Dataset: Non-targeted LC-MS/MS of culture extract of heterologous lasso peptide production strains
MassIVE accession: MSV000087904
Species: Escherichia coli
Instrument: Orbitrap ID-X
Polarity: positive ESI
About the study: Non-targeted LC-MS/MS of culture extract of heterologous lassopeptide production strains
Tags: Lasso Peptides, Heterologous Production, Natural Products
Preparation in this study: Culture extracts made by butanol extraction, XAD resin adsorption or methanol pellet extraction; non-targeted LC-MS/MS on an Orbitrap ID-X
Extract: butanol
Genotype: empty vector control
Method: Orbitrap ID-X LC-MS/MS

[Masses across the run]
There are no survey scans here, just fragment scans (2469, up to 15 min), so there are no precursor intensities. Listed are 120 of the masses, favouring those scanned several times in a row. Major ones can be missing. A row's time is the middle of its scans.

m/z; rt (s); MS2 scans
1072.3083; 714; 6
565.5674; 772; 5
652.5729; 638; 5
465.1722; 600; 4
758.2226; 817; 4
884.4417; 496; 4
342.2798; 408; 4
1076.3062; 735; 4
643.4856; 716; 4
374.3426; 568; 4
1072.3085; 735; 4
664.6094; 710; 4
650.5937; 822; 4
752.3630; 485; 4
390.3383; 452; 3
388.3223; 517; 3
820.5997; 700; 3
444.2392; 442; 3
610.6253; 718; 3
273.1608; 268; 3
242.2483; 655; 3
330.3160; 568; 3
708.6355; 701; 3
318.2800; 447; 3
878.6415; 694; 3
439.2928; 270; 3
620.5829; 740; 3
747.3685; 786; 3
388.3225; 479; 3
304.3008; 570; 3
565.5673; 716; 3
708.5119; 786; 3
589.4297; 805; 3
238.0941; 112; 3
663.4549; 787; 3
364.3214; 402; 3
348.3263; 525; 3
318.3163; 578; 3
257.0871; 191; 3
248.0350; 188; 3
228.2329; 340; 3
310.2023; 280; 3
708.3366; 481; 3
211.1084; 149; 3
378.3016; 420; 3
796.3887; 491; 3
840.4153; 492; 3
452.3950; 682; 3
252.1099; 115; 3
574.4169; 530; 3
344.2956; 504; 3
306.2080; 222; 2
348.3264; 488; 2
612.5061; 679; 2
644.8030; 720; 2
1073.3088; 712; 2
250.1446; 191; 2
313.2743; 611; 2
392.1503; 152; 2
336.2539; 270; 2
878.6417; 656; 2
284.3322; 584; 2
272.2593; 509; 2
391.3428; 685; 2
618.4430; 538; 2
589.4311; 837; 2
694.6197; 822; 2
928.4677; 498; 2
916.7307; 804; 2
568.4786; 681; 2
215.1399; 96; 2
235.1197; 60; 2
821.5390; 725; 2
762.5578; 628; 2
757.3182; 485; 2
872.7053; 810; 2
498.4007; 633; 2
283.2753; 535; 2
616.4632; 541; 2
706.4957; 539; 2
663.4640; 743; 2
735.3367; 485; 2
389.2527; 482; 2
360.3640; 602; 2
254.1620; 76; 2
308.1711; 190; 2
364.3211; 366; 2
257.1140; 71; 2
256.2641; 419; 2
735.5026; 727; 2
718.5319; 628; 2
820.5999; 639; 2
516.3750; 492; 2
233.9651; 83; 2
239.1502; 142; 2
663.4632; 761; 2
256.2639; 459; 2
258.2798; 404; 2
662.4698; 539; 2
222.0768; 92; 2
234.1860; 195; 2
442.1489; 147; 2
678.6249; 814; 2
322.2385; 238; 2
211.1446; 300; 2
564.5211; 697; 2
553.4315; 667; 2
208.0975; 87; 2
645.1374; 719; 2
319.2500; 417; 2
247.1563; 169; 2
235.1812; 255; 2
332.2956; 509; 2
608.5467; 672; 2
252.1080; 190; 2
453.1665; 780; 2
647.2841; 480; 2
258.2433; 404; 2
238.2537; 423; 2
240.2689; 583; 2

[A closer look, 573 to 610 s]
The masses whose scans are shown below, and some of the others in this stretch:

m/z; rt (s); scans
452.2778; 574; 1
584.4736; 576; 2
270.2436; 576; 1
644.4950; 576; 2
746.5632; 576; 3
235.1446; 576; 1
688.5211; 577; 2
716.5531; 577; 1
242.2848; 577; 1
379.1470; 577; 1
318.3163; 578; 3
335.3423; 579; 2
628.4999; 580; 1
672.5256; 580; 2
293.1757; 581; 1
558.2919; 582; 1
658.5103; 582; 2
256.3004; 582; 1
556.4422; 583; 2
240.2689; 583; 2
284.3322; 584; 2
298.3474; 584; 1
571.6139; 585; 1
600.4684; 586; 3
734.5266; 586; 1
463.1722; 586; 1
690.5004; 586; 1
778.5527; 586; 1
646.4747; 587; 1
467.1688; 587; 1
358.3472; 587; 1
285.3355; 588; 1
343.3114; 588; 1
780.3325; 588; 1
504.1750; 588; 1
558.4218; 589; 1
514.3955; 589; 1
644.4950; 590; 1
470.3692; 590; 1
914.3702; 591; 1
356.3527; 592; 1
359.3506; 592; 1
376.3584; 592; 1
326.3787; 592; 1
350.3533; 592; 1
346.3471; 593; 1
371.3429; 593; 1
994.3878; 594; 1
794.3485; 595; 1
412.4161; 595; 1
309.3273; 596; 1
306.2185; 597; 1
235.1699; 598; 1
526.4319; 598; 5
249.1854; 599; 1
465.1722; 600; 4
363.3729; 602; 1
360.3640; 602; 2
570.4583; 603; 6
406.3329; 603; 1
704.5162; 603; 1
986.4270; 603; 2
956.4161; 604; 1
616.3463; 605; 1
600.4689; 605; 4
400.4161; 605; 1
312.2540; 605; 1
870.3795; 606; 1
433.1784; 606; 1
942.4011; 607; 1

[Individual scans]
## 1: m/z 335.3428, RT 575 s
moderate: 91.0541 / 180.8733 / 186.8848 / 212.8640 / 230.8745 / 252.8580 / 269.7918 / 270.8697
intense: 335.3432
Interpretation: Ion formula C22H43N2+; adduct and structure open. Another ion of the same compound would help confirm this.

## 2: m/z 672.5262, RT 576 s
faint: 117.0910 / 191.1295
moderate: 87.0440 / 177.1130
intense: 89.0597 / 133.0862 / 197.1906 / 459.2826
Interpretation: C34H74NO11+; most likely C34H70O11 as [M+NH4]+. No structure assigned. (p = 0.91). Class: Organooxygen compounds.
Possible structures for C34H70O11 [M+NH4]+ (probability): CCCCCCCCCCCCCCOCCOCCOCCOCCOCCOCCOCCOCCOCCOCCO, p=0.28; CCCCCCCCCCCCC(C)OCCOCCOCCOCCOCCOCCOCCOCCOCCOCCO (in silico), p=0.05; other, p=0.67
Peaks: 197.1906 C13H25O+; 177.1130 C8H17O4+; 133.0862 C6H13O3+; 89.0597 C4H9O2+; 87.0440 C4H7O2+

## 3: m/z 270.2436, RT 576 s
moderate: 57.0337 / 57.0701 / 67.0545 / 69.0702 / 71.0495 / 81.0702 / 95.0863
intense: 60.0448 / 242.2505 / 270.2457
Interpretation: C16H32NO2+; most likely C16H31NO2 as [M+H]+. No structure assigned.

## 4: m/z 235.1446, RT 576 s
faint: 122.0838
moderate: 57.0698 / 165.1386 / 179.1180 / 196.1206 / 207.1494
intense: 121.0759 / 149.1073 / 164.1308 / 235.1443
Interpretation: Best ion formula, uncertain: C13H19N2O2+. (p = 0.81).
Peaks: 235.1443 precursor; 207.1494 C12H19N2O+; 179.1180 C10H15N2O+; 165.1386 C10H17N2+; 164.1308 C10H16N2+•; 149.1073 C9H13N2+; 121.0759 C7H9N2+; 57.0698 C4H9+

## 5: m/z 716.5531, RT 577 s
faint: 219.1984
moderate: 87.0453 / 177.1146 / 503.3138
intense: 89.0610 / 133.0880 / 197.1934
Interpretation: Best ion formula, uncertain: C36H78NO12+. The call may need more than this one scan.

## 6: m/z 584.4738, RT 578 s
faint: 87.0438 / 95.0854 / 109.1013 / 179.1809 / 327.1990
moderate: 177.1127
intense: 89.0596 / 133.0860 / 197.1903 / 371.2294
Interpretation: Tentatively CCCCCCCCCCCCCCOCCOCCOCCOCCOCCOCCOCCOCCO or a related isomer (C30H62O9, [M+NH4]+). (p = 0.59). Class: Organooxygen compounds.
Peaks: 197.1903 C13H25O+; 177.1127 C8H17O4+; 133.0860 C6H13O3+; 89.0596 C4H9O2+; 87.0438 C4H7O2+

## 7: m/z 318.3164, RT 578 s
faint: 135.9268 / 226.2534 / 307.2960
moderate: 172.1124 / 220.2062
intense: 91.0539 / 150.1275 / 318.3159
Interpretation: Ion formula C22H40N+; adduct and structure open. (p = 1.00). Class: Benzene and substituted derivatives.
Peaks: 318.3159 precursor; 226.2534 C15H32N+; 220.2062 C15H26N+; 150.1275 C10H16N+; 91.0539 C7H7+

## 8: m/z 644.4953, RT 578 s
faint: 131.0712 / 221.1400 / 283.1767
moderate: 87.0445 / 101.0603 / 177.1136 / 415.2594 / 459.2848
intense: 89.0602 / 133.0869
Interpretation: Tentatively CCCCCCCCCCCCOCCOCCOCCOCCOCCOCCOCCOCCOCCOCCO or a related isomer (C32H66O11, [M+NH4]+). (p = 0.55). Class: Organooxygen compounds. A better scan would help confirm this.
Peaks: 101.0603 C5H9O2+; 89.0602 C4H9O2+; 87.0445 C4H7O2+

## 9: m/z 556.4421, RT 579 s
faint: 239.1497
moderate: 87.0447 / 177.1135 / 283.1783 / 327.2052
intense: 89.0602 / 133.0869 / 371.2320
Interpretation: Ion formula C28H62NO9+; adduct and structure open. A better scan would help confirm this.

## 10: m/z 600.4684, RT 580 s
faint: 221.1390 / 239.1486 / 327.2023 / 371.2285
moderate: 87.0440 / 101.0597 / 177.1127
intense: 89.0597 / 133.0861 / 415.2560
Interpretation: Likely Polidocanol, CCCCCCCCCCCCOCCOCCOCCOCCOCCOCCOCCOCCOCCO or a close isomer (C30H62O10, [M+NH4]+). (p = 0.86). Class: Organooxygen compounds.
Peaks: 371.2285 C16H35O9+; 177.1127 C8H17O4+; 133.0861 C6H13O3+; 101.0597 C5H9O2+; 89.0597 C4H9O2+; 87.0440 C4H7O2+

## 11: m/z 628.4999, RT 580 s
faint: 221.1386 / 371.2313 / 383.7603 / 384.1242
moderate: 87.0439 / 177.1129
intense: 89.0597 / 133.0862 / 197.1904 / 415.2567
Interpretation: Tentatively CCCCCCCCCCCCCCOCCOCCOCCOCCOCCOCCOCCOCCOCCO or a related isomer (C32H66O10, [M+NH4]+). (p = 0.65). Class: Organooxygen compounds.
Peaks: 197.1904 C13H25O+; 177.1129 C8H17O4+; 133.0862 C6H13O3+; 89.0597 C4H9O2+; 87.0439 C4H7O2+

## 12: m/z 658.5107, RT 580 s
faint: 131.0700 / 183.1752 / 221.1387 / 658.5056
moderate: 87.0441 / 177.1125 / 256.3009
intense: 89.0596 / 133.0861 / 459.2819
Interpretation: C33H72NO11+; most likely C33H68O11 as [M+NH4]+. No structure assigned. (p = 0.77). Class: Organooxygen compounds.
Possible structures for C33H68O11 [M+NH4]+ (probability): C13-Alcohol-10-ethoxylate, CCCCCCCCCCCCCOCCOCCOCCOCCOCCOCCOCCOCCOCCOCCO, p=0.23; CCCCCCCCCCCC(C)OCCOCCOCCOCCOCCOCCOCCOCCOCCOCCO, p=0.20; CC(C)CCCCCCCCCCOCCOCCOCCOCCOCCOCCOCCOCCOCCOCCO, p=0.05; other, p=0.52
Peaks: 658.5056 precursor; 221.1387 C10H21O5+; 183.1752 C12H23O+; 177.1125 C8H17O4+; 133.0861 C6H13O3+; 89.0596 C4H9O2+; 87.0441 C4H7O2+

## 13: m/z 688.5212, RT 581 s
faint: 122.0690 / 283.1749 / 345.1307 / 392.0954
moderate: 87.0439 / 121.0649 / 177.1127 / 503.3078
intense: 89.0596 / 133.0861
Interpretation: C34H74NO12+; most likely C34H70O12 as [M+NH4]+. No structure assigned. (p = 0.88). Class: Organooxygen compounds.
Possible structures for C34H70O12 [M+NH4]+ (probability): CCCCCCCCCCCCOCCOCCOCCOCCOCCOCCOCCOCCOCCOCCOCCO, p=0.36; CCCCCCCCCCC(C)OCCOCCOCCOCCOCCOCCOCCOCCOCCOCCOCCO (in silico), p=0.04; other, p=0.60
Peaks: 503.3078 C22H47O12+; 283.1749 C12H27O7+; 177.1127 C8H17O4+; 133.0861 C6H13O3+; 121.0649 C8H9O+; 89.0596 C4H9O2+; 87.0439 C4H7O2+

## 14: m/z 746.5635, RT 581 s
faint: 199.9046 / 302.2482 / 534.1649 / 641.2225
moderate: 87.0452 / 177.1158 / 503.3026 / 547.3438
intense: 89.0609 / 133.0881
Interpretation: Best ion formula, uncertain: C37H80NO13+. A better scan would help confirm this.

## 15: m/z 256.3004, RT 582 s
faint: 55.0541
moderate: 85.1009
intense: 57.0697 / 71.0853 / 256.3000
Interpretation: Ion formula C17H38N+; adduct and structure open. (p = 1.00). Class: Organonitrogen compounds.
Peaks: 256.3000 precursor; 85.1009 C6H13+; 71.0853 C5H11+; 57.0697 C4H9+

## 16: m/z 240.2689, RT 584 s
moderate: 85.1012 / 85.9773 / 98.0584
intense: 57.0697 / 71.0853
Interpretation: Ion formula C16H34N+; adduct and structure open. (p = 1.00).
Peaks: 85.1012 C6H13+; 71.0853 C5H11+; 57.0697 C4H9+

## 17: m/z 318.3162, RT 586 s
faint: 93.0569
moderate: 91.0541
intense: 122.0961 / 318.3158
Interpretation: Ion formula C22H40N+; adduct and structure open. (p = 1.00).
Peaks: 318.3158 precursor; 122.0961 C8H12N+; 91.0541 C7H7+

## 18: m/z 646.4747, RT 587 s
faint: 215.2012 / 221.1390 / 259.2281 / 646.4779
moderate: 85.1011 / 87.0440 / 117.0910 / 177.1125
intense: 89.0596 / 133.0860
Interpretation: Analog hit: Polidocanol | CCCCCCCCCCCCOCCOCCOCCOCCOCCOCCOCCOCCOCCO | [M+NH4]+ | delta +46.0055 | +CH2O2. That gives C31H64O12 ([M+NH4]+). Treat the relationship as a lead only.
Peaks: 646.4779 precursor; 221.1390 C10H21O5+; 215.2012 C13H27O2+; 177.1125 C8H17O4+; 133.0860 C6H13O3+; 117.0910 C6H13O2+; 89.0596 C4H9O2+; 87.0440 C4H7O2+; 85.1011 C6H13+

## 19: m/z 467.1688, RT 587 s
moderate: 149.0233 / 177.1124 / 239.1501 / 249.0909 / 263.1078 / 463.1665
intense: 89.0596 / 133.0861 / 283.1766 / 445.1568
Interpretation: Small ions: 133.0861 C6H13O3+, 89.0596 C4H9O2+.

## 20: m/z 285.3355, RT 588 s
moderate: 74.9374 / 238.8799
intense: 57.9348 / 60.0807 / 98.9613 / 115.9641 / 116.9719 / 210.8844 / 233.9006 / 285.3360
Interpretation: Best ion formula, uncertain: C19H42N+. The selected precursor is its M+1 isotope peak.

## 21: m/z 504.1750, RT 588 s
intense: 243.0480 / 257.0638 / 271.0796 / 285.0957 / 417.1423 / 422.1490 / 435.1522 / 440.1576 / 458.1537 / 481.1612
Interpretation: Precursor loses CH2O2 + H2O to 440.1576. Candidate ion formulas, none certain: C20H31N3O10P+ 0.27; C25H27N3NaO7+ 0.22.

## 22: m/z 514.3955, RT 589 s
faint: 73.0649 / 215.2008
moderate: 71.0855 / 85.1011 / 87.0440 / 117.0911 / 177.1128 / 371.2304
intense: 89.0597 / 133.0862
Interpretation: C25H56NO9+; most likely C25H52O9 as [M+NH4]+. No structure assigned. (p = 0.94). Class: Organooxygen compounds.
Possible structures for C25H52O9 [M+NH4]+ (probability): CCCCCCCCCOCCOCCOCCOCCOCCOCCOCCOCCO, p=0.46; CC(C)CCCCCCOCCOCCOCCOCCOCCOCCOCCOCCO (in silico), p=0.03; other, p=0.51
Peaks: 215.2008 C13H27O2+; 177.1128 C8H17O4+; 133.0862 C6H13O3+; 117.0911 C6H13O2+; 89.0597 C4H9O2+; 87.0440 C4H7O2+; 85.1011 C6H13+; 73.0649 C4H9O+; 71.0855 C5H11+

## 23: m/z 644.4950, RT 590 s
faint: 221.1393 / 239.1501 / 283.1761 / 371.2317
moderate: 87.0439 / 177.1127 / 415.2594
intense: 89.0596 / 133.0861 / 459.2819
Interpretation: C32H70NO11+; most likely C32H66O11 as [M+NH4]+. No structure assigned. (p = 0.90). Class: Organooxygen compounds.
Possible structures for C32H66O11 [M+NH4]+ (probability): CCCCCCCCCCCCOCCOCCOCCOCCOCCOCCOCCOCCOCCOCCO, p=0.37; CC(C)CC(C)CC(CC(C)C)OCCOCCOCCOCCOCCOCCOCCOCCOCCOCCO, p=0.06; CCCCCCCCCCC(C)OCCOCCOCCOCCOCCOCCOCCOCCOCCOCCO (in silico), p=0.04; other, p=0.53
Peaks: 177.1127 C8H17O4+; 133.0861 C6H13O3+; 89.0596 C4H9O2+; 87.0439 C4H7O2+

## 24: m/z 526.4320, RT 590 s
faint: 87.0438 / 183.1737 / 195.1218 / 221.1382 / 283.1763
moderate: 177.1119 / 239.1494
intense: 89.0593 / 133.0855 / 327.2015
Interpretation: C27H60NO8+; most likely C27H56O8 as [M+NH4]+. No structure assigned. (p = 0.99). Class: Organooxygen compounds.
Possible structures for C27H56O8 [M+NH4]+ (probability): CCCCCCCCCCCCCOCCOCCOCCOCCOCCOCCOCCO, p=0.19; CCCCCCCCCCCC(C)OCCOCCOCCOCCOCCOCCOCCO (in silico), p=0.10; other, p=0.71
Peaks: 327.2015 C14H31O8+; 239.1494 C10H23O6+

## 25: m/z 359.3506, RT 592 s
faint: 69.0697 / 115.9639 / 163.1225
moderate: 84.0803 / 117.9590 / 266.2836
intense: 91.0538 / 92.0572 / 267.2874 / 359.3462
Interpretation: Best ion formula, uncertain: C25H44N+. The selected precursor is its M+1 isotope peak. (p = 0.70)

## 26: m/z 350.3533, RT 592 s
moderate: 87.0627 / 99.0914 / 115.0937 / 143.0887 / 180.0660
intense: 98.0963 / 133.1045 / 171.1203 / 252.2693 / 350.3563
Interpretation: Small ions: 99.0914 C5H11N2+, 98.0963 C6H12N+.

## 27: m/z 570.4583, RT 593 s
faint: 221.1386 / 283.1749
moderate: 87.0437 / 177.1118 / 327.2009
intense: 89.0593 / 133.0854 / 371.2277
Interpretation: C29H64NO9+; most likely C29H60O9 as [M+NH4]+. No structure assigned. (p = 0.96). Class: Organooxygen compounds.
Possible structures for C29H60O9 [M+NH4]+ (probability): CCCCCCCCCCCC(C)OCCOCCOCCOCCOCCOCCOCCOCCO, p=0.26; CCCCCCCCCCCCCOCCOCCOCCOCCOCCOCCOCCOCCO, p=0.14; CCCCCCCCCCC(CC)OCCOCCOCCOCCOCCOCCOCCOCCO (in silico), p=0.04; CCCCCCC(CCCCCC)OCCOCCOCCOCCOCCOCCOCCOCCO (in silico), p=0.03; other, p=0.53
Peaks: 371.2277 C16H35O9+; 327.2009 C14H31O8+; 177.1118 C8H17O4+; 133.0854 C6H13O3+; 89.0593 C4H9O2+; 87.0437 C4H7O2+

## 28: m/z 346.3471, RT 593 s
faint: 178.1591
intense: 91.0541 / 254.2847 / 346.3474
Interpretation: C24H44N+; most likely C24H44N as [M]+. No structure assigned. (p = 0.93). Class: Benzene and substituted derivatives.
Possible structures for C24H44N [M]+ (probability): benzyl-dimethyl-pentadecylazanium, CCCCCCCCCCCCCCC[N+](C)(C)Cc1ccccc1, p=0.45; benzyl-bis(2-ethylhexyl)-methylazanium, CCCCC(CC)C[N+](C)(Cc1ccccc1)CC(CC)CCCC, p=0.03; other, p=0.52
Peaks: 346.3474 precursor; 254.2847 C17H36N+; 178.1591 C12H20N+; 91.0541 C7H7+

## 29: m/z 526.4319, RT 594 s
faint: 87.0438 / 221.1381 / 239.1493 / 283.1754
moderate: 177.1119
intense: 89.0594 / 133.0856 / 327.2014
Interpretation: C27H60NO8+; most likely C27H56O8 as [M+NH4]+. No structure assigned. (p = 0.99). Class: Organooxygen compounds.
Possible structures for C27H56O8 [M+NH4]+ (probability): CCCCCCCCCCCCCOCCOCCOCCOCCOCCOCCOCCO, p=0.19; CCCCCCCCCCCC(C)OCCOCCOCCOCCOCCOCCOCCO (in silico), p=0.10; other, p=0.71
Peaks: 327.2014 C14H31O8+; 283.1754 C12H27O7+; 239.1493 C10H23O6+

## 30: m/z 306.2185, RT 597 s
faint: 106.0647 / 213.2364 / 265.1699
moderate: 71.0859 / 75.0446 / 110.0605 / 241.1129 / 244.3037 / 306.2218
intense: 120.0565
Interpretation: C17H28N3O2+; most likely C17H27N3O2 as [M+H]+. No structure assigned. (p = 0.94). Class: Benzotriazoles.
Possible structures for C17H27N3O2 [M+H]+ (probability): CCCCC(CC)COCC(O)Cn1nnc2ccccc21 (in silico), p=0.15; other, p=0.85
Peaks: 120.0565 C6H6N3+; 110.0605 C6H8NO+; 106.0647 C7H8N+; 75.0446 C3H7O2+; 71.0859 C5H11+

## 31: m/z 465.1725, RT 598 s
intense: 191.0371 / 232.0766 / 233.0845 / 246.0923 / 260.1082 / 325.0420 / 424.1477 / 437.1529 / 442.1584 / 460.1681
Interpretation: Likely metal adduct ion. (p = 0.57)

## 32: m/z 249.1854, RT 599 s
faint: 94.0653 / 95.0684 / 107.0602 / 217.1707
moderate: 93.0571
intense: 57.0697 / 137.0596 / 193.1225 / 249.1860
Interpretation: [M+H]+ of C16H24O2, probably 3',5'-Bis(tert-butyl)-4'-hydroxyacetophenone, CC(=O)c1cc(C(C)(C)C)c(O)c(C(C)(C)C)c1. (p = 0.75).
Possible structures for C16H24O2 [M+H]+ (probability): 3',5'-Bis(tert-butyl)-4'-hydroxyacetophenone, CC(=O)c1cc(C(C)(C)C)c(O)c(C(C)(C)C)c1, p=0.75; 1-(3,5-ditert-butyl-2-hydroxyphenyl)ethanone, CC(=O)c1cc(C(C)(C)C)cc(C(C)(C)C)c1O, p=0.03; 7-tert-butyl-2,2,8-trimethyl-3,4-dihydrochromen-6-ol, Cc1c2c(cc(O)c1C(C)(C)C)CCC(C)(C)O2, p=0.03; other, p=0.19
Peaks: 249.1860 precursor; 193.1225 C12H17O2+; 137.0596 C8H9O2+; 57.0697 C4H9+

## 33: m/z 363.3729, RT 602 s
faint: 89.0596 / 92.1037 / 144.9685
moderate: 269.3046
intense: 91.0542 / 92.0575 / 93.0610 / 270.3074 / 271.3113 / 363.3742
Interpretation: Small ions: 91.0542 C7H7+, 89.0596 C4H9O2+.

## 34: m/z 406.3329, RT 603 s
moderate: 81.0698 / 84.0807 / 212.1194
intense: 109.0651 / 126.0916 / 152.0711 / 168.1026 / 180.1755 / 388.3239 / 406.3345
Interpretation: Small ions: 152.0711 C8H10NO2+, 126.0916 C7H12NO+, 109.0651 C7H9O+, 84.0807 C5H10N+, 81.0698 C6H9+.

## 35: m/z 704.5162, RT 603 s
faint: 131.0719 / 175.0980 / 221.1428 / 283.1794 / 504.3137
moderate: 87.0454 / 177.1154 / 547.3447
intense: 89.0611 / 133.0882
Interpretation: Best ion formula, uncertain: C34H74NO13+. A better scan would help confirm this.

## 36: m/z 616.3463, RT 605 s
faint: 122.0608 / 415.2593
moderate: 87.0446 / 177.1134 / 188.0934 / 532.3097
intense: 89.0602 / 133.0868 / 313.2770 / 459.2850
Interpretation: C27H55NO12P+; most likely C27H54NO12P as [M+H]+. No structure assigned. (p = 0.77).
Possible structures for C27H54NO12P [M+H]+ (probability): CCCCCCCCCCCCCCCC(=O)OCC(O)COP(=O)(O)OCCNCC1(O)OCC(O)C(O)C1O, p=0.12; other, p=0.88
Peaks: 313.2770 C22H35N+•; 133.0868 C6H13O3+; 122.0608 C7H8NO+; 89.0602 C4H9O2+; 87.0446 C4H7O2+

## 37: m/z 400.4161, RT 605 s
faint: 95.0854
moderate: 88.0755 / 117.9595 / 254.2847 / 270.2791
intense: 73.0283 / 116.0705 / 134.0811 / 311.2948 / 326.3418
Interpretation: Best ion formula, uncertain: C25H54NO2+.

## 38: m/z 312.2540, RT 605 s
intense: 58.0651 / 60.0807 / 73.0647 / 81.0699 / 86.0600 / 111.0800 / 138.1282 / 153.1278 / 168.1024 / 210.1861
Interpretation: Ion formula C18H34NO3+; adduct and structure open. (p = 0.98).
Peaks: 210.1861 C13H24NO+; 168.1024 C9H14NO2+; 153.1278 C10H17O+; 138.1282 C9H16N+; 111.0800 C7H11O+; 86.0600 C4H8NO+; 81.0699 C6H9+; 73.0647 C4H9O+; 60.0807 C3H10N+; 58.0651 C3H8N+

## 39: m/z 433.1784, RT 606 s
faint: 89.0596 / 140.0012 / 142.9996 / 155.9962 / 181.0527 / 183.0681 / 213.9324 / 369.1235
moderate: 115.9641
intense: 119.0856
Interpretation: Best ion formula, uncertain: C24H30ClO5+. (p = 0.51).
Possible structures for C24H29ClO5 [M+H]+ (probability): CCc1ccc(Cc2cc(C3OC(CO)C(O)C(O)C3O)c3c(c2Cl)CCC3)cc1, p=0.35; other, p=0.65
Peaks: 119.0856 C9H11+

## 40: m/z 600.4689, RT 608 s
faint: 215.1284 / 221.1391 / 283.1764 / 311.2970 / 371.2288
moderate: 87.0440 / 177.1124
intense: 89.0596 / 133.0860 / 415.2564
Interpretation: Likely Polidocanol, CCCCCCCCCCCCOCCOCCOCCOCCOCCOCCOCCOCCOCCO or a close isomer (C30H62O10, [M+NH4]+). (p = 0.86). Class: Organooxygen compounds.
Peaks: 371.2288 C16H35O9+; 177.1124 C8H17O4+; 133.0860 C6H13O3+; 89.0596 C4H9O2+; 87.0440 C4H7O2+

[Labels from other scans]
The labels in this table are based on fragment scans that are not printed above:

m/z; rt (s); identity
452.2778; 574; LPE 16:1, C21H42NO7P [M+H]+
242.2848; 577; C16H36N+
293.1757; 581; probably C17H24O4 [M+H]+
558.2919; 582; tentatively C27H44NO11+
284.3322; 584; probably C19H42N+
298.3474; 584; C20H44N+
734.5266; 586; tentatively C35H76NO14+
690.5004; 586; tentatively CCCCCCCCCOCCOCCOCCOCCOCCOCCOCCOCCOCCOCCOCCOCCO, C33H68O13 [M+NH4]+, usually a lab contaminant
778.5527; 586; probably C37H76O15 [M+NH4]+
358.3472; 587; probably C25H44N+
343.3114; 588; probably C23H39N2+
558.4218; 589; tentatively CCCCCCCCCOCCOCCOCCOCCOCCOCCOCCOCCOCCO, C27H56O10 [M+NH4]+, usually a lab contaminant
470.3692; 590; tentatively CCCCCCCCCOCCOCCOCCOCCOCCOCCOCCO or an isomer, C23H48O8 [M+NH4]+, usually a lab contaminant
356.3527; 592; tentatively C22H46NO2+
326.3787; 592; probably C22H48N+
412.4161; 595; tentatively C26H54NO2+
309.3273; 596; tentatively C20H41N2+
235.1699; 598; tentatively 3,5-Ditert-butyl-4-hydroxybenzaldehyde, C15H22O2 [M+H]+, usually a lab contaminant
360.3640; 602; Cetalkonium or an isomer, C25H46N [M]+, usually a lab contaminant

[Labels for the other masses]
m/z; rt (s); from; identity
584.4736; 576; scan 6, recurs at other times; tentatively CCCCCCCCCCCCCCOCCOCCOCCOCCOCCOCCOCCOCCO or an isomer, C30H62O9 [M+NH4]+, usually a lab contaminant (perhaps background, or a peak's tail)
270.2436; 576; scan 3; probably C16H31NO2 [M+H]+
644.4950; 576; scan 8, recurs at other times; tentatively CCCCCCCCCCCCOCCOCCOCCOCCOCCOCCOCCOCCOCCOCCO or an isomer, C32H66O11 [M+NH4]+, usually a lab contaminant (perhaps background, or a peak's tail)
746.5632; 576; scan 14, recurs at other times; tentatively C37H80NO13+ (perhaps background, or a peak's tail)
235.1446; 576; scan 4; tentatively C13H19N2O2+
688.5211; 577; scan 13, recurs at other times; probably C34H70O12 [M+NH4]+ (perhaps background, or a peak's tail)
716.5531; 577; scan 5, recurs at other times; tentatively C36H78NO12+ (perhaps background, or a peak's tail)
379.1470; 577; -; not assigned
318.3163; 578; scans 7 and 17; C22H40N+
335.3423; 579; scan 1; probably C22H43N2+
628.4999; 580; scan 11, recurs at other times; tentatively CCCCCCCCCCCCCCOCCOCCOCCOCCOCCOCCOCCOCCOCCO or an isomer, C32H66O10 [M+NH4]+, usually a lab contaminant (perhaps background, or a peak's tail)
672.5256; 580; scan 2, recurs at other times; probably C34H70O11 [M+NH4]+ (perhaps background, or a peak's tail)
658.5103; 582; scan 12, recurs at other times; probably C33H68O11 [M+NH4]+ (perhaps background, or a peak's tail)
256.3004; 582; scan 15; C17H38N+
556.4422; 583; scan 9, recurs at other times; probably C28H62NO9+ (perhaps background, or a peak's tail)
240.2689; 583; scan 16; C16H34N+
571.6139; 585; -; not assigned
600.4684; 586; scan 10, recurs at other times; likely Polidocanol or an isomer, C30H62O10 [M+NH4]+, usually a lab contaminant (perhaps background, or a peak's tail)
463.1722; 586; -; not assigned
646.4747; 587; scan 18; probably C31H64O12 [M+NH4]+
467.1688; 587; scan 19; not assigned
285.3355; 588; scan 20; perhaps an isotope peak of C19H42N+
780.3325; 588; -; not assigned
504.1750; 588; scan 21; not assigned
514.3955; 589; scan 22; probably C25H52O9 [M+NH4]+
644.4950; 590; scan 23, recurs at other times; probably C32H66O11 [M+NH4]+ (perhaps background, or a peak's tail)
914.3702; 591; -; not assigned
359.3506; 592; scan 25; perhaps an isotope peak of C25H44N+
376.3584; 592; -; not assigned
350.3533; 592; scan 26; not assigned
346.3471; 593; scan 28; probably C24H44N [M]+
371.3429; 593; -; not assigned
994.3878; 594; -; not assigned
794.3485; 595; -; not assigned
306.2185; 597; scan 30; probably C17H27N3O2 [M+H]+
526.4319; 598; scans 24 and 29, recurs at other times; probably C27H56O8 [M+NH4]+ (perhaps background, or a peak's tail)
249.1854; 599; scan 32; likely 3',5'-Bis(tert-butyl)-4'-hydroxyacetophenone, C16H24O2 [M+H]+, usually a lab contaminant
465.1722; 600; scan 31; probably a metal adduct ion
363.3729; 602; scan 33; not assigned
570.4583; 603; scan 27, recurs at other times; probably C29H60O9 [M+NH4]+ (perhaps background, or a peak's tail)
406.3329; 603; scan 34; not assigned
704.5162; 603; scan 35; tentatively C34H74NO13+
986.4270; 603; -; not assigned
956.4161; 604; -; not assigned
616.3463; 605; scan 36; probably C27H54NO12P [M+H]+
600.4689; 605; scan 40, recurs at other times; likely Polidocanol or an isomer, C30H62O10 [M+NH4]+, usually a lab contaminant (perhaps background, or a peak's tail)
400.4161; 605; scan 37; tentatively C25H54NO2+
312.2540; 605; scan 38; C18H34NO3+
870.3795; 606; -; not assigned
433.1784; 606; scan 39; tentatively C24H30ClO5+
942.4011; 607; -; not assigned